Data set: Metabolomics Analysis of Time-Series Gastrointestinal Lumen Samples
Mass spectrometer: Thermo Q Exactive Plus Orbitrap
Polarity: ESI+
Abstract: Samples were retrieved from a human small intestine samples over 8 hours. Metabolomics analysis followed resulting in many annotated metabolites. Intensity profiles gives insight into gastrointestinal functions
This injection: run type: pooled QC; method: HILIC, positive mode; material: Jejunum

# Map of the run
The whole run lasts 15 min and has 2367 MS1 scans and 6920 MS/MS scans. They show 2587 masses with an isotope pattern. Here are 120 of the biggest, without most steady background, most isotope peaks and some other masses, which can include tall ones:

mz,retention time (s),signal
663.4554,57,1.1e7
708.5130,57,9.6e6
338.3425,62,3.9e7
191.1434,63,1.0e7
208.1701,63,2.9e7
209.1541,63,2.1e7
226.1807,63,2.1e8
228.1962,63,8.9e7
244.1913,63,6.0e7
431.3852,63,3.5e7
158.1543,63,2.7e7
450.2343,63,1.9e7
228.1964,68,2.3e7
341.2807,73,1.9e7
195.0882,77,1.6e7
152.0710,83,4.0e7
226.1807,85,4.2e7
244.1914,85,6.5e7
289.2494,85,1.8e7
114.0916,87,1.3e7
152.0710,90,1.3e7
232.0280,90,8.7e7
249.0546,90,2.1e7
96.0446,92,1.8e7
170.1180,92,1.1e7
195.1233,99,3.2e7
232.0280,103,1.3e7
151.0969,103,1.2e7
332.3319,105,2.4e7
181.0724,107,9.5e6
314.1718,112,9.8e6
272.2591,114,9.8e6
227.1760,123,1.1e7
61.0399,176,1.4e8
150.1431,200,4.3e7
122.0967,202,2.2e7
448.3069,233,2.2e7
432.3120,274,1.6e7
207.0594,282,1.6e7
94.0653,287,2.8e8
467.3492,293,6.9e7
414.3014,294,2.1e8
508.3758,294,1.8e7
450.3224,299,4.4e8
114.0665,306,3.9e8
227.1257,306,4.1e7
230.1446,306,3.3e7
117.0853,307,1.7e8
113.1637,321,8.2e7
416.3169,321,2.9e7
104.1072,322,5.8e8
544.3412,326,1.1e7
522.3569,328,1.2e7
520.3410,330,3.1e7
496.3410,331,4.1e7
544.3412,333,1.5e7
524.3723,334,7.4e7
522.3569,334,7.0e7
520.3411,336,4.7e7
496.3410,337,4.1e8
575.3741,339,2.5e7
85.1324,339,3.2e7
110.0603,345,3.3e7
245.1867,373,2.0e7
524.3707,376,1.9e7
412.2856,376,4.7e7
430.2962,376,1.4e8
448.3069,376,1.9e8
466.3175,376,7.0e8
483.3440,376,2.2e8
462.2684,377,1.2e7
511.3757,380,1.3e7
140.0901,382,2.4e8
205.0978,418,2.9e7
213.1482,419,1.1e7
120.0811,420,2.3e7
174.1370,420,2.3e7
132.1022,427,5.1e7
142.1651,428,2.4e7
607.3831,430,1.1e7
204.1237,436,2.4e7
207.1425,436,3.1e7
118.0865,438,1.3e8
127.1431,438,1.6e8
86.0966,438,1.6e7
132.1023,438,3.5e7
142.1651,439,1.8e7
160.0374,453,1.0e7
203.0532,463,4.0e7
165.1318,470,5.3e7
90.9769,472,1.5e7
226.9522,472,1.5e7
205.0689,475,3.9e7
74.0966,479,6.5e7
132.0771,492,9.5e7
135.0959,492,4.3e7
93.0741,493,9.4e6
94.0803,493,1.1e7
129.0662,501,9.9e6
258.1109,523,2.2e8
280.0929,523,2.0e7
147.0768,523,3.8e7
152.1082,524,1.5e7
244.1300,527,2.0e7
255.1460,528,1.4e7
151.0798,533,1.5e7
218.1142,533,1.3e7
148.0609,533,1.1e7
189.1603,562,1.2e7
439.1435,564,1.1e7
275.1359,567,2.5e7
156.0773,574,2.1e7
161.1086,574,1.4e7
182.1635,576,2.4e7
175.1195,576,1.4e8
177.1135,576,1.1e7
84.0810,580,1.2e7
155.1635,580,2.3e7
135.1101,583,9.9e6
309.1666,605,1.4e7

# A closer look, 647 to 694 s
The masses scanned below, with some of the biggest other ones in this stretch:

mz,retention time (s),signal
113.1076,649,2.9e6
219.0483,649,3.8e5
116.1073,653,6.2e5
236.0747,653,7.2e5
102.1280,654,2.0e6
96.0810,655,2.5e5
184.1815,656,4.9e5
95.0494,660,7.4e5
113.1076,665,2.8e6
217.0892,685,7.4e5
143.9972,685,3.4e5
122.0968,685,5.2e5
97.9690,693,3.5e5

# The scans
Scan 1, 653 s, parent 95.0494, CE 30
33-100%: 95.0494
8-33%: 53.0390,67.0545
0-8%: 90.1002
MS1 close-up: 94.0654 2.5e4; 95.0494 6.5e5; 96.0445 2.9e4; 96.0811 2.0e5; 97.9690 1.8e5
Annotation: Composition C6H7O+; not identified further.
Peak formulas, by exact mass:
- m/z 95.0494 C6H7O+ precursor
- m/z 67.0545 C5H7+
- m/z 53.0390 C4H5+
Candidates, with the chance of each:
- 0.06 2-ethynylbut-3-enal, C#CC(C=C)C=O as [M+H]+
- 0.05 5-Methylfurfuryl alcohol, Cc1ccc(CO)o1 as [M+H-H2O]+
- 0.04 2-propa-1,2-dienylcyclopropan-1-one, C=C=CC1CC1=O as [M+H]+
- 0.03 1-ethynylcyclopropane-1-carbaldehyde, C#CC1(C=O)CC1 as [M+H]+
- 0.82 none of these

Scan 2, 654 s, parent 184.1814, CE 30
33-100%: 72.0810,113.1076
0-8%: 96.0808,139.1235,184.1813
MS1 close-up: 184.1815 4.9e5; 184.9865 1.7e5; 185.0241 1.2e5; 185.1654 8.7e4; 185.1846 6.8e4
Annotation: Composition C10H22N3+; not identified further.
Peak formulas, by exact mass:
- m/z 184.1813 C10H22N3+ precursor
- m/z 139.1235 C8H15N2+
- m/z 113.1076 C6H13N2+
- m/z 96.0808 C6H10N+
- m/z 72.0810 C4H10N+

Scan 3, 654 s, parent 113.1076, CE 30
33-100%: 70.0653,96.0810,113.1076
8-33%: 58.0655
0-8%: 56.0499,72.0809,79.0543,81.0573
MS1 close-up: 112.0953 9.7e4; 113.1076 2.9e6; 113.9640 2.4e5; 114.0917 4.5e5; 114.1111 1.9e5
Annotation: Composition C6H13N2+; not identified further.
Peak formulas, by exact mass:
- m/z 113.1076 C6H13N2+ precursor
- m/z 96.0810 C6H10N+
- m/z 72.0809 C4H10N+
- m/z 70.0653 C4H8N+
- m/z 58.0655 C3H8N+
- m/z 56.0499 C3H6N+

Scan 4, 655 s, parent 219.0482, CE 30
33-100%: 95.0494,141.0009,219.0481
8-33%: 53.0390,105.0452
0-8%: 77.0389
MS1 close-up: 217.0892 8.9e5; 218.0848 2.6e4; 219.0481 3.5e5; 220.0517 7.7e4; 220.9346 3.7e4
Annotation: Composition C12H11O2S+; not identified further.
Peak formulas, by exact mass:
- m/z 219.0481 C12H11O2S+ precursor
- m/z 141.0009 C6H5O2S+
- m/z 95.0494 C6H7O+
- m/z 53.0390 C4H5+

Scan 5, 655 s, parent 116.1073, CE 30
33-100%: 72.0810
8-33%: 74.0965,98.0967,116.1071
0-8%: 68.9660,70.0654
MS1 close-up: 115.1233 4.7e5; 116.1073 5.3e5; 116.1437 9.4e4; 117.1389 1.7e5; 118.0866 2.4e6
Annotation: Composition C6H14NO+; not identified further.
Peak formulas, by exact mass:
- m/z 116.1071 C6H14NO+ precursor
- m/z 98.0967 C6H12N+
- m/z 74.0965 C4H12N+
- m/z 72.0810 C4H10N+
- m/z 70.0654 C4H8N+

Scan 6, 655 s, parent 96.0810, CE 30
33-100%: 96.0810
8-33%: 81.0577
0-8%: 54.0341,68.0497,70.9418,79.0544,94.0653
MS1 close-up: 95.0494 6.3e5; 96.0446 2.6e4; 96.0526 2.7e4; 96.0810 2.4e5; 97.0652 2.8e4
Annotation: Composition C6H10N+; not identified further.
Peak formulas, by exact mass:
- m/z 96.0810 C6H10N+ precursor
- m/z 79.0544 C6H7+
- m/z 68.0497 C4H6N+
- m/z 54.0341 C3H4N+

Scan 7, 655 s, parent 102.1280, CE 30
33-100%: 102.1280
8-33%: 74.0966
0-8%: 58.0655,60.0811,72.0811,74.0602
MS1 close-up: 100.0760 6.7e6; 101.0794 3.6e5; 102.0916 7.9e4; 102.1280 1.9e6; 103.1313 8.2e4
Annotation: Composition C6H16N+; not identified further. Likely class: Organonitrogen compounds.
Peak formulas, by exact mass:
- m/z 102.1280 C6H16N+ precursor
- m/z 74.0966 C4H12N+
- m/z 72.0811 C4H10N+
- m/z 60.0811 C3H10N+
- m/z 58.0655 C3H8N+

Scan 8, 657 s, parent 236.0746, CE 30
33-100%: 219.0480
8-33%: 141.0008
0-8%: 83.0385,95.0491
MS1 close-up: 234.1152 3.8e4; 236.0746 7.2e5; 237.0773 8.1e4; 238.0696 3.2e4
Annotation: [M+NH4]+ of C12H10O2S: Diphenylsulfone, O=S(=O)(c1ccccc1)c1ccccc1. Likely class: Benzene and substituted derivatives.
Peak formulas, by exact mass:
- m/z 219.0480 C12H11O2S+
- m/z 141.0008 C6H5O2S+
- m/z 95.0491 C6H7O+
Candidates for C12H10O2S [M+NH4]+, with the chance of each:
- 0.95 Diphenylsulfone, O=S(=O)(c1ccccc1)c1ccccc1
- 0.05 none of these

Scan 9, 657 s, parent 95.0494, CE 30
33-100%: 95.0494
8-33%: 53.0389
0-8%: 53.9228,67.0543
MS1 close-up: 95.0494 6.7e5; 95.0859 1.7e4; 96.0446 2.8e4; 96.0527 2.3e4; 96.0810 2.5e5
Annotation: Composition C6H7O+; not identified further.
Peak formulas, by exact mass:
- m/z 95.0494 C6H7O+ precursor
- m/z 67.0543 C5H7+
- m/z 53.0389 C4H5+

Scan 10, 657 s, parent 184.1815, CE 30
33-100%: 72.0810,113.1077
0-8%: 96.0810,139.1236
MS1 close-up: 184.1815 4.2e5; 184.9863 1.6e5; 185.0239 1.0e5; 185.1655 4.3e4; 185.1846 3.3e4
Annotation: Composition C10H22N3+; not identified further.
Peak formulas, by exact mass:
- m/z 139.1236 C8H15N2+
- m/z 113.1077 C6H13N2+
- m/z 96.0810 C6H10N+
- m/z 72.0810 C4H10N+

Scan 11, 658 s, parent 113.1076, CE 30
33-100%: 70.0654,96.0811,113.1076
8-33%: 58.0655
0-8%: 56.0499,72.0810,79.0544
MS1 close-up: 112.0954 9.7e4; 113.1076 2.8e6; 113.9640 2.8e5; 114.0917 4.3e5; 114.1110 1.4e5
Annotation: Composition C6H13N2+; not identified further.
Peak formulas, by exact mass:
- m/z 113.1076 C6H13N2+ precursor
- m/z 96.0811 C6H10N+
- m/z 72.0810 C4H10N+
- m/z 70.0654 C4H8N+
- m/z 58.0655 C3H8N+
- m/z 56.0499 C3H6N+

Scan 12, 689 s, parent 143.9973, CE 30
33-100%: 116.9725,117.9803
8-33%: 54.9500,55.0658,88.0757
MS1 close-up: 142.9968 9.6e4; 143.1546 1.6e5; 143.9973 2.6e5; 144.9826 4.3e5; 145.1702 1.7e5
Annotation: Reads as inorganic or metal-containing ion.

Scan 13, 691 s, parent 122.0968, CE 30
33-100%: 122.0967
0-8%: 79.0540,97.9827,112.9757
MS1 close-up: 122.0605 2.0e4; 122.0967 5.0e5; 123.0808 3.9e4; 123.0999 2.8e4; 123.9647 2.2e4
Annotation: Composition C8H12N+; not identified further.

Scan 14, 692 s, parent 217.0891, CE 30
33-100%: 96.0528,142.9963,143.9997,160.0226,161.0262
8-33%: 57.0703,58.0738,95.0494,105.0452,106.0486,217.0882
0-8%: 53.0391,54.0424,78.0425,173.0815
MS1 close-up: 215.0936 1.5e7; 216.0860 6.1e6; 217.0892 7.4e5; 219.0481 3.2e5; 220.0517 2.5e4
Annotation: Probably not a sample metabolite as such: magnesium adduct ion, MgC4H16N3O4Na+.

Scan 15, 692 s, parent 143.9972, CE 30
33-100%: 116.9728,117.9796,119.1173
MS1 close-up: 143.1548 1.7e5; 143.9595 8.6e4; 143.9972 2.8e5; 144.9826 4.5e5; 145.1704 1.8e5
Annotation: Reads as inorganic or metal-containing ion. A better scan would help confirm this.

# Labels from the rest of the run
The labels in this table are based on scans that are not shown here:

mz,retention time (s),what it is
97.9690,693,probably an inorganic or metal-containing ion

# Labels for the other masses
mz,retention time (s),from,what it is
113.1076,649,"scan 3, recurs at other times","C6H13N2+ (perhaps background, or a peak's tail)"
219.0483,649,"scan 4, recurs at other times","C12H11O2S+ (perhaps background, or a peak's tail)"
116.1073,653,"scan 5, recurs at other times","C6H14NO+ (perhaps background, or a peak's tail)"
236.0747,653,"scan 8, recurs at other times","Diphenylsulfone, C12H10O2S [M+NH4]+, usually a lab contaminant (perhaps background, or a peak's tail)"
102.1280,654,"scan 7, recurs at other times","C6H16N+ (perhaps background, or a peak's tail)"
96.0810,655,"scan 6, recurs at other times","C6H10N+ (perhaps background, or a peak's tail)"
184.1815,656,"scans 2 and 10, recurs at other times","C10H22N3+ (perhaps background, or a peak's tail)"
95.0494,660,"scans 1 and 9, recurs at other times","C6H7O+ (perhaps background, or a peak's tail)"
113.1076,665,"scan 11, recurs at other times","C6H13N2+ (perhaps background, or a peak's tail)"
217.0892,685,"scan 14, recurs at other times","probably a magnesium adduct ion (perhaps background, or a peak's tail)"
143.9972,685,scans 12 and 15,probably an inorganic or metal-containing ion
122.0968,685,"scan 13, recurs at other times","probably C8H12N+ (perhaps background, or a peak's tail)"